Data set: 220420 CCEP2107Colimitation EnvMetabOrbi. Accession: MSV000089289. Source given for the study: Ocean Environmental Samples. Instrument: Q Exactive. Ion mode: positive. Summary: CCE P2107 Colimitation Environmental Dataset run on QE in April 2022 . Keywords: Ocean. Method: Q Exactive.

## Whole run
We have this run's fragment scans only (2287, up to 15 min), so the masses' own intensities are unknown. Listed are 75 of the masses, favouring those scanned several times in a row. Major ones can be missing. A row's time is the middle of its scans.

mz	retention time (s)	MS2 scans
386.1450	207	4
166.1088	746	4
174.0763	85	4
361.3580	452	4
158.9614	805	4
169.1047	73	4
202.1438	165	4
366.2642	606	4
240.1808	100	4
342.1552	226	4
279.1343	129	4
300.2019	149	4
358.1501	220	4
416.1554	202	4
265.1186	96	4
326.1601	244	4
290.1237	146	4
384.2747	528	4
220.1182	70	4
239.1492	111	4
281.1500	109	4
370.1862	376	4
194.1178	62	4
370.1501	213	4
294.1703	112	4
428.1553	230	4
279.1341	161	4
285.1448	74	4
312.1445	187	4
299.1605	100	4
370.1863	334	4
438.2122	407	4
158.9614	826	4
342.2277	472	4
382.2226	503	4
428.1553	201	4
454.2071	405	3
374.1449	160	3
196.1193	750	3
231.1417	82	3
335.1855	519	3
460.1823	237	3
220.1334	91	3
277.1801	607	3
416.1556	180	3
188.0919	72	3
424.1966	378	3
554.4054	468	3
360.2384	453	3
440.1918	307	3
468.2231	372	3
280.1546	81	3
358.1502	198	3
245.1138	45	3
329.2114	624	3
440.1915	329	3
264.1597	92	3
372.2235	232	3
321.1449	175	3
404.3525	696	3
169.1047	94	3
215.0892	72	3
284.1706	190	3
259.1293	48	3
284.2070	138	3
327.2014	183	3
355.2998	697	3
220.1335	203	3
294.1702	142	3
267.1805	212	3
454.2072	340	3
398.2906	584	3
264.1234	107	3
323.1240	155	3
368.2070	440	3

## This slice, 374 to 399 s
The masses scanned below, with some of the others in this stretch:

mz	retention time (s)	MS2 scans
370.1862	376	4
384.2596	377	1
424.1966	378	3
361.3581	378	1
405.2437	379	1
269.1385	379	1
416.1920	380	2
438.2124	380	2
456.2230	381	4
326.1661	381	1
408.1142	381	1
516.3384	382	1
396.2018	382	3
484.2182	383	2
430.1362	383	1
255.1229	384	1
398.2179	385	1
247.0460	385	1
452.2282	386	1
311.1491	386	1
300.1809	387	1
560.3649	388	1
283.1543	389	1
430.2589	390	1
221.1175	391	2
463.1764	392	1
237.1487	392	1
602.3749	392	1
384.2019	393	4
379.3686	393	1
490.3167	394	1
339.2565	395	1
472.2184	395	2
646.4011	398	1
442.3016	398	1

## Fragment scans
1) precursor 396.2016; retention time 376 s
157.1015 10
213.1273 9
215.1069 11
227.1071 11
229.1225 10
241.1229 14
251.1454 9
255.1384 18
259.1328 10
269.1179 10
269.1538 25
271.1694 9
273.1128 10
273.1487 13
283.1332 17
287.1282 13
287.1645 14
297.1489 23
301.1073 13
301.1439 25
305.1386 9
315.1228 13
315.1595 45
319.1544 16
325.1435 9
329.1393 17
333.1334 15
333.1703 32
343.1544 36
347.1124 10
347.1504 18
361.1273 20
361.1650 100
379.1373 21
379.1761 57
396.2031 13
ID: Ion C20H30NO7+, likely [M+NH4]+ of C20H26O7; structure open.
Peak formulas, by exact mass:
  396.2031: C20H30NO7+ precursor
  379.1761: C20H27O7+ loss of NH3
  361.1650: C20H25O6+ loss of H2O + NH3
  343.1544: C20H23O5+ loss of 2 H2O + NH3
  333.1703: C19H25O5+ loss of CH5NO2
  333.1334: C18H21O6+
  329.1393: C19H21O5+
  325.1435: C20H21O4+
  319.1544: C18H23O5+ loss of C2H7NO2
  315.1595: C19H23O4+
  315.1228: C18H19O5+
  305.1386: C17H21O5+ loss of C3H9NO2
  301.1439: C18H21O4+
  301.1073: C17H17O5+
  297.1489: C19H21O3+
  287.1645: C18H23O3+
  287.1282: C17H19O4+
  283.1332: C18H19O3+
  273.1487: C17H21O3+
  271.1694: C18H23O2+
  269.1538: C18H21O2+
  269.1179: C17H17O3+
  259.1328: C16H19O3+
  255.1384: C17H19O2+
  229.1225: C15H17O2+
  215.1069: C14H15O2+
  213.1273: C15H17O+
  157.1015: C12H13+

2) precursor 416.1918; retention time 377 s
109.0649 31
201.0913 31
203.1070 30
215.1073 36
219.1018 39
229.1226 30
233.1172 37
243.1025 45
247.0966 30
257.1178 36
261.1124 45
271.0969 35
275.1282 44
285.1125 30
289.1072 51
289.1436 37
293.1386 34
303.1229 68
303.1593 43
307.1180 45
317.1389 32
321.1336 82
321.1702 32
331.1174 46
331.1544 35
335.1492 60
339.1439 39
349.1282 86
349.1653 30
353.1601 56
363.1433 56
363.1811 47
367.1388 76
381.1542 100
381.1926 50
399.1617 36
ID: Ion C19H30NO9+, likely [M+NH4]+ of C19H26O9; structure open.
Peak formulas, by exact mass:
  381.1542: C19H25O8+ loss of H2O + NH3
  367.1388: C18H23O8+
  363.1433: C19H23O7+ loss of 2 H2O + NH3
  353.1601: C18H25O7+ loss of CH5NO2
  349.1282: C18H21O7+
  339.1439: C17H23O7+ loss of C2H7NO2
  335.1492: C18H23O6+
  331.1174: C18H19O6+
  321.1702: C18H25O5+ loss of CH5NO4
  321.1336: C17H21O6+
  317.1389: C18H21O5+
  307.1180: C16H19O6+
  303.1593: C18H23O4+
  303.1229: C17H19O5+
  293.1386: C16H21O5+
  289.1436: C17H21O4+
  289.1072: C16H17O5+
  285.1125: C17H17O4+
  275.1282: C16H19O4+
  271.0969: C16H15O4+
  257.1178: C16H17O3+
  233.1172: C14H17O3+
  219.1018: C13H15O3+
  215.1073: C14H15O2+
  203.1070: C13H15O2+
  201.0913: C13H13O2+
  109.0649: C7H9O+

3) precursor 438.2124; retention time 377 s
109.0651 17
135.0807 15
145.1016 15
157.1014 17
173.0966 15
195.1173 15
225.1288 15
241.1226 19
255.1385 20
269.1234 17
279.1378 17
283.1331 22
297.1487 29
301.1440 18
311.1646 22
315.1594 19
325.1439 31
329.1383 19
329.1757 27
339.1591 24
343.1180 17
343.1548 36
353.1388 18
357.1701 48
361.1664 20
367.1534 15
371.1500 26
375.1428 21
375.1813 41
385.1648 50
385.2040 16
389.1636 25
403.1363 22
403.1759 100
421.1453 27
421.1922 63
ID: Ion C22H32NO8+, likely [M+NH4]+ of C22H28O8; structure open.
Peak formulas, by exact mass:
  403.1759: C22H27O7+ loss of H2O + NH3
  385.1648: C22H25O6+ loss of 2 H2O + NH3
  375.1813: C21H27O6+ loss of CH5NO2
  371.1500: C21H23O6+
  367.1534: C22H23O5+
  357.1701: C21H25O5+
  353.1388: C21H21O5+
  343.1548: C20H23O5+
  343.1180: C19H19O6+
  339.1591: C21H23O4+
  329.1757: C20H25O4+
  329.1383: C19H21O5+
  325.1439: C20H21O4+
  315.1594: C19H23O4+
  311.1646: C20H23O3+
  301.1440: C18H21O4+
  297.1487: C19H21O3+
  279.1378: C19H19O2+
  269.1234: C10H21O8+
  255.1385: C17H19O2+
  241.1226: C16H17O2+
  195.1173: C15H15+
  173.0966: C12H13O+
  157.1014: C12H13+
  145.1016: C11H13+
  135.0807: C9H11O+
  109.0651: C7H9O+

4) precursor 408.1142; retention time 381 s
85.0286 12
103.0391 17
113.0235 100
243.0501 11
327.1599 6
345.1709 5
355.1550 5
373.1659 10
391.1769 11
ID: Ion C15H22NO12+, likely [M+NH4]+ of C15H18O12; structure open.
Peak formulas, by exact mass:
  243.0501: C10H11O7+
  113.0235: C5H5O3+
  103.0391: C4H7O3+
  85.0286: C4H5O2+

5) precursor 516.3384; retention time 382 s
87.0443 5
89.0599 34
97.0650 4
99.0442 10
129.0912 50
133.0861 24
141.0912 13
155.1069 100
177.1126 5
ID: Ion C23H50NO11+, likely [M+NH4]+ of C23H46O11; structure open.
Peak formulas, by exact mass:
  177.1126: C8H17O4+
  155.1069: C9H15O2+
  141.0912: C8H13O2+
  133.0861: C6H13O3+
  129.0912: C7H13O2+
  99.0442: C5H7O2+
  97.0650: C6H9O+
  89.0599: C4H9O2+
  87.0443: C4H7O2+

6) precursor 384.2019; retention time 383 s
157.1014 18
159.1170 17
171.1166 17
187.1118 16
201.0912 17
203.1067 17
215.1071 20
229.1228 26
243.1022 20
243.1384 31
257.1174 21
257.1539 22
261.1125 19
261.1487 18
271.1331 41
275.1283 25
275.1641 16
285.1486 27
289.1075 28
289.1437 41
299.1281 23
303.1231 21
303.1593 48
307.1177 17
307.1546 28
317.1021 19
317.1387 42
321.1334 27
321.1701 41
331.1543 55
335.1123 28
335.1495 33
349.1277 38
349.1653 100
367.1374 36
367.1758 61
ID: Ion C19H30NO7+, likely [M+NH4]+ of C19H26O7; structure open.
Peak formulas, by exact mass:
  367.1758: C19H27O7+ loss of NH3
  349.1653: C19H25O6+ loss of H2O + NH3
  335.1495: C18H23O6+
  331.1543: C19H23O5+ loss of 2 H2O + NH3
  321.1701: C18H25O5+ loss of CH5NO2
  321.1334: C17H21O6+
  317.1387: C18H21O5+
  307.1546: C17H23O5+ loss of C2H7NO2
  307.1177: C16H19O6+
  303.1593: C18H23O4+
  303.1231: C17H19O5+
  299.1281: C18H19O4+
  289.1437: C17H21O4+
  289.1075: C16H17O5+
  285.1486: C18H21O3+
  275.1641: C17H23O3+
  275.1283: C16H19O4+
  271.1331: C17H19O3+
  261.1487: C16H21O3+
  257.1539: C17H21O2+
  257.1174: C16H17O3+
  243.1384: C16H19O2+
  203.1067: C13H15O2+
  201.0912: C13H13O2+
  187.1118: C13H15O+
  171.1166: C13H15+
  159.1170: C12H15+
  157.1014: C12H13+

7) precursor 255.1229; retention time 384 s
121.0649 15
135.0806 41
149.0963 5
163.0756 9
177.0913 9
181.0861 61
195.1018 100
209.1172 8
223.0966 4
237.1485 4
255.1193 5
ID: Ion C13H19O5+, likely [M+H]+ of C13H18O5; structure open.
Peak formulas, by exact mass:
  223.0966: C12H15O4+ loss of CH4O
  209.1172: C12H17O3+ loss of CH2O2
  195.1018: C11H15O3+ loss of C2H4O2
  181.0861: C10H13O3+ loss of C3H6O2
  177.0913: C11H13O2+ loss of C2H6O3
  163.0756: C10H11O2+ loss of C3H8O3
  149.0963: C10H13O+
  135.0806: C9H11O+
  121.0649: C8H9O+

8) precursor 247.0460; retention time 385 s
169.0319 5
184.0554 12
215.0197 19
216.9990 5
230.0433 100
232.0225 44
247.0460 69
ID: Ion C10H15O3S2+, likely [M+H]+ of C10H14O3S2; structure open. Likely class: Benzene and substituted derivatives.
Peak formulas, by exact mass:
  247.0460: C10H15O3S2+ precursor
  232.0225: C9H12O3S2+•
  230.0433: C10H14O2S2+•
  216.9990: C8H9O3S2+ loss of C2H6
  215.0197: C9H11O2S2+ loss of CH4O
  184.0554: C9H12O2S+•
  169.0319: C8H9O2S+ loss of C2H6OS
Structure candidates for C10H14O3S2 [M+H]+, most likely first:
  COc1cc([S+](C)[O-])c(OC)cc1SC (in silico) 0.22
  other 0.78

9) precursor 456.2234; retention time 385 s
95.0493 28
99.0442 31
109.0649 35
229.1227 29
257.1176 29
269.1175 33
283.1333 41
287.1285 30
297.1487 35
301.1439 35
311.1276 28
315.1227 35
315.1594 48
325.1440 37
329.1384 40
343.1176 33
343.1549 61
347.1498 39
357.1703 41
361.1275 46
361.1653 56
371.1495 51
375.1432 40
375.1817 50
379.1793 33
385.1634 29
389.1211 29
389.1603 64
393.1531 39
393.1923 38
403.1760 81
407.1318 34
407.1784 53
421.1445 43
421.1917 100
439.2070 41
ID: Ion C22H34NO9+, likely [M+NH4]+ of C22H30O9; structure open.
Peak formulas, by exact mass:
  403.1760: C22H27O7+ loss of 2 H2O + NH3
  393.1923: C21H29O7+ loss of CH5NO2
  389.1603: C21H25O7+
  375.1817: C21H27O6+
  375.1432: C20H23O7+
  371.1495: C21H23O6+
  361.1653: C20H25O6+
  361.1275: C19H21O7+
  357.1703: C21H25O5+
  347.1498: C19H23O6+
  343.1549: C20H23O5+
  343.1176: C19H19O6+
  329.1384: C19H21O5+
  325.1440: C20H21O4+
  315.1594: C19H23O4+
  311.1276: C19H19O4+
  297.1487: C19H21O3+
  229.1227: C15H17O2+
  109.0649: C7H9O+
  99.0442: C5H7O2+
  95.0493: C6H7O+

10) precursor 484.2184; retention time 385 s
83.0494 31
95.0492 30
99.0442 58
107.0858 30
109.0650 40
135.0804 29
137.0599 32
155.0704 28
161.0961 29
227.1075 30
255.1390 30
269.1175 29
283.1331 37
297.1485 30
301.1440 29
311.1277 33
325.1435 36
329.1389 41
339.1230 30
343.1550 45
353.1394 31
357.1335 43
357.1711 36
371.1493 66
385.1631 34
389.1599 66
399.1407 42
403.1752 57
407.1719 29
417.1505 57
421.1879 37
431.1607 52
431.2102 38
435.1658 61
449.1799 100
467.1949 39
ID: Ion C23H34NO10+, likely [M+NH4]+ of C23H30O10; structure open. This scan alone may not settle the call.
Peak formulas, by exact mass:
  449.1799: C23H29O9+ loss of H2O + NH3
  435.1658: C22H27O9+
  403.1752: C22H27O7+
  389.1599: C21H25O7+
  371.1493: C21H23O6+
  357.1711: C21H25O5+
  357.1335: C20H21O6+
  353.1394: C21H21O5+
  343.1550: C20H23O5+
  339.1230: C20H19O5+
  325.1435: C20H21O4+
  301.1440: C18H21O4+
  255.1390: C17H19O2+
  227.1075: C15H15O2+
  161.0961: C11H13O+
  155.0704: C8H11O3+
  137.0599: C8H9O2+
  135.0804: C9H11O+
  109.0650: C7H9O+
  107.0858: C8H11+
  99.0442: C5H7O2+
  95.0492: C6H7O+
  83.0494: C5H7O+

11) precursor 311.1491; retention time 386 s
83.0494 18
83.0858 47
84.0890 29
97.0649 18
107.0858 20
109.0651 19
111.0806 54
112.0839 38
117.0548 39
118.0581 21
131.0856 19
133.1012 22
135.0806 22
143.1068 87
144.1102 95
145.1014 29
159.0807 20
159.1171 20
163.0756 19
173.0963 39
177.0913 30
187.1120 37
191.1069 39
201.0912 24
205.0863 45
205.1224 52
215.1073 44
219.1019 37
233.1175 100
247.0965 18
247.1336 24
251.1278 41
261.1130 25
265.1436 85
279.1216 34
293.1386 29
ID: Ion C16H23O6+, likely [M+H]+ of C16H22O6; structure open.
Peak formulas, by exact mass:
  293.1386: C16H21O5+ loss of H2O
  265.1436: C15H21O4+ loss of CH2O2
  261.1130: C15H17O4+
  251.1278: C14H19O4+ loss of C2H4O2
  247.1336: C15H19O3+ loss of CH2O2 + H2O
  247.0965: C14H15O4+
  233.1175: C14H17O3+ loss of C2H6O3
  219.1019: C13H15O3+ loss of C3H8O3
  215.1073: C14H15O2+
  205.1224: C13H17O2+
  205.0863: C12H13O3+
  201.0912: C13H13O2+
  191.1069: C12H15O2+
  187.1120: C13H15O+
  177.0913: C11H13O2+
  173.0963: C12H13O+
  163.0756: C10H11O2+
  159.1171: C12H15+
  159.0807: C11H11O+
  145.1014: C11H13+
  143.1068: C8H15O2+
  135.0806: C9H11O+
  133.1012: C10H13+
  131.0856: C10H11+
  117.0548: C5H9O3+
  111.0806: C7H11O+
  109.0651: C7H9O+
  107.0858: C8H11+
  97.0649: C6H9O+
  83.0858: C6H11+
  83.0494: C5H7O+

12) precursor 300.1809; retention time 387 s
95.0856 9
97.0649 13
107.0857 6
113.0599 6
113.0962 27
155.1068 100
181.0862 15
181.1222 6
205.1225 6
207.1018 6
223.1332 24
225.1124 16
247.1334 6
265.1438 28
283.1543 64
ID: Ion C15H26NO5+, likely [M+NH4]+ of C15H22O5; structure open.
Peak formulas, by exact mass:
  283.1543: C15H23O5+ loss of NH3
  265.1438: C15H21O4+ loss of H2O + NH3
  247.1334: C15H19O3+ loss of 2 H2O + NH3
  225.1124: C12H17O4+ loss of C3H9NO
  223.1332: C13H19O3+ loss of C2H7NO2
  207.1018: C12H15O3+
  205.1225: C13H17O2+
  181.1222: C11H17O2+
  181.0862: C10H13O3+
  155.1068: C9H15O2+
  113.0962: C7H13O+
  113.0599: C6H9O2+
  107.0857: C8H11+
  97.0649: C6H9O+
  95.0856: C7H11+

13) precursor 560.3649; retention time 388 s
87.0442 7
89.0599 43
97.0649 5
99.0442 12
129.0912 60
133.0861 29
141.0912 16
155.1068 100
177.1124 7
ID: Ion C25H54NO12+, likely [M+NH4]+ of C25H50O12; structure open.
Peak formulas, by exact mass:
  177.1124: C8H17O4+
  155.1068: C9H15O2+
  141.0912: C8H13O2+
  133.0861: C6H13O3+
  129.0912: C7H13O2+
  99.0442: C5H7O2+
  97.0649: C6H9O+
  89.0599: C4H9O2+
  87.0442: C4H7O2+

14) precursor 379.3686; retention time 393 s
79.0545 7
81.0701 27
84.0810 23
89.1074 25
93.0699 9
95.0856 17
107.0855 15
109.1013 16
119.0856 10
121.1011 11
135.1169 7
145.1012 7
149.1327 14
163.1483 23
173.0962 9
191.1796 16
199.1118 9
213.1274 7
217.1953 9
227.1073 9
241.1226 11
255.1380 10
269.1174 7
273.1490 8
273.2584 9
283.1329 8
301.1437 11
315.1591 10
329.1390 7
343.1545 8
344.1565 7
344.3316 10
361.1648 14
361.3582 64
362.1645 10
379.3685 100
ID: Ion C24H47N2O+, likely [M+H]+ of C24H46N2O; structure open.
Peak formulas, by exact mass:
  379.3685: C24H47N2O+ precursor
  361.3582: C24H45N2+ loss of H2O
  344.3316: C24H42N+ loss of H2O + NH3
  191.1796: C14H23+
  163.1483: C12H19+
  149.1327: C11H17+
  145.1012: C11H13+
  135.1169: C10H15+
  121.1011: C9H13+
  119.0856: C9H11+
  109.1013: C8H13+
  107.0855: C8H11+
  95.0856: C7H11+
  93.0699: C7H9+
  89.1074: C4H13N2+
  84.0810: C5H10N+
  81.0701: C6H9+
  79.0545: C6H7+

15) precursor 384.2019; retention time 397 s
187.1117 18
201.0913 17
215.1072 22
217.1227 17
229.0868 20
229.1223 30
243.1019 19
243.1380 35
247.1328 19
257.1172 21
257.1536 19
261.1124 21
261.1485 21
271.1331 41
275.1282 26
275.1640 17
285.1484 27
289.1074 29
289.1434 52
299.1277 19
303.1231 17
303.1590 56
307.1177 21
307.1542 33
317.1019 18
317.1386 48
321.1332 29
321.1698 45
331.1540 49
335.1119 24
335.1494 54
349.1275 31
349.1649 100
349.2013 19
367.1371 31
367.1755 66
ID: Ion C19H30NO7+, likely [M+NH4]+ of C19H26O7; structure open.
Peak formulas, by exact mass:
  367.1755: C19H27O7+ loss of NH3
  349.1649: C19H25O6+ loss of H2O + NH3
  335.1494: C18H23O6+
  331.1540: C19H23O5+ loss of 2 H2O + NH3
  321.1698: C18H25O5+ loss of CH5NO2
  321.1332: C17H21O6+
  317.1386: C18H21O5+
  307.1542: C17H23O5+ loss of C2H7NO2
  307.1177: C16H19O6+
  303.1590: C18H23O4+
  303.1231: C17H19O5+
  299.1277: C18H19O4+
  289.1434: C17H21O4+
  289.1074: C16H17O5+
  285.1484: C18H21O3+
  275.1640: C17H23O3+
  275.1282: C16H19O4+
  271.1331: C17H19O3+
  261.1485: C16H21O3+
  257.1536: C17H21O2+
  257.1172: C16H17O3+
  247.1328: C15H19O3+
  243.1380: C16H19O2+
  217.1227: C14H17O2+
  201.0913: C13H13O2+
  187.1117: C13H15O+

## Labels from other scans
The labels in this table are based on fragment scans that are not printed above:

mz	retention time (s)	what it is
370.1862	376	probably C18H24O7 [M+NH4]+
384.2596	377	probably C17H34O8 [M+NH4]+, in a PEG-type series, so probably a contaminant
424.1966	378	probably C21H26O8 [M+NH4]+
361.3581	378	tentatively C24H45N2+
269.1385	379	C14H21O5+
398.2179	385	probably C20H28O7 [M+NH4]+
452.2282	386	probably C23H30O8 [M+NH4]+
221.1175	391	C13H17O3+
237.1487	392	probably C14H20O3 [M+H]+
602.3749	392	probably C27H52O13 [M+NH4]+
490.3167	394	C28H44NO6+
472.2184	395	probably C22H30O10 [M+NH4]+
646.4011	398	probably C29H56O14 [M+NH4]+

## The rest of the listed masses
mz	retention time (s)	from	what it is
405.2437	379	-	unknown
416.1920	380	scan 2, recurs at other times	probably C19H26O9 [M+NH4]+ (perhaps background, or a peak's tail)
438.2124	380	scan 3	probably C22H28O8 [M+NH4]+
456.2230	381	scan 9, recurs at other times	probably C22H30O9 [M+NH4]+ (perhaps background, or a peak's tail)
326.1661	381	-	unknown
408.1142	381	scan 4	probably C15H18O12 [M+NH4]+
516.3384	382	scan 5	probably C23H46O11 [M+NH4]+, in a PEG-type series, so probably a contaminant
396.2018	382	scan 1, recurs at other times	probably C20H26O7 [M+NH4]+ (perhaps background, or a peak's tail)
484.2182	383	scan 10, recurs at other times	probably C23H30O10 [M+NH4]+ (perhaps background, or a peak's tail)
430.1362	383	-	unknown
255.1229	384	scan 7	probably C13H18O5 [M+H]+
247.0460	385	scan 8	probably C10H14O3S2 [M+H]+
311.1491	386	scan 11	probably C16H22O6 [M+H]+
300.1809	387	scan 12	probably C15H22O5 [M+NH4]+
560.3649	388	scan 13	probably C25H50O12 [M+NH4]+, in a PEG-type series, so probably a contaminant
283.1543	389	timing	probably [M+H]+ of the molecule that gives 300.1809 (C15H22O5)
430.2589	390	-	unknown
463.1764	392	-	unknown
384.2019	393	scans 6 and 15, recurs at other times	probably C19H26O7 [M+NH4]+ (perhaps background, or a peak's tail)
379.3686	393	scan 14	probably C24H46N2O [M+H]+
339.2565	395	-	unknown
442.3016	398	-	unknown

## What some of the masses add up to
- At 387 s, 2 masses probably come from one molecule, C15H22O5: 300.1809 [M+NH4]+ and 283.1543 [M+H]+.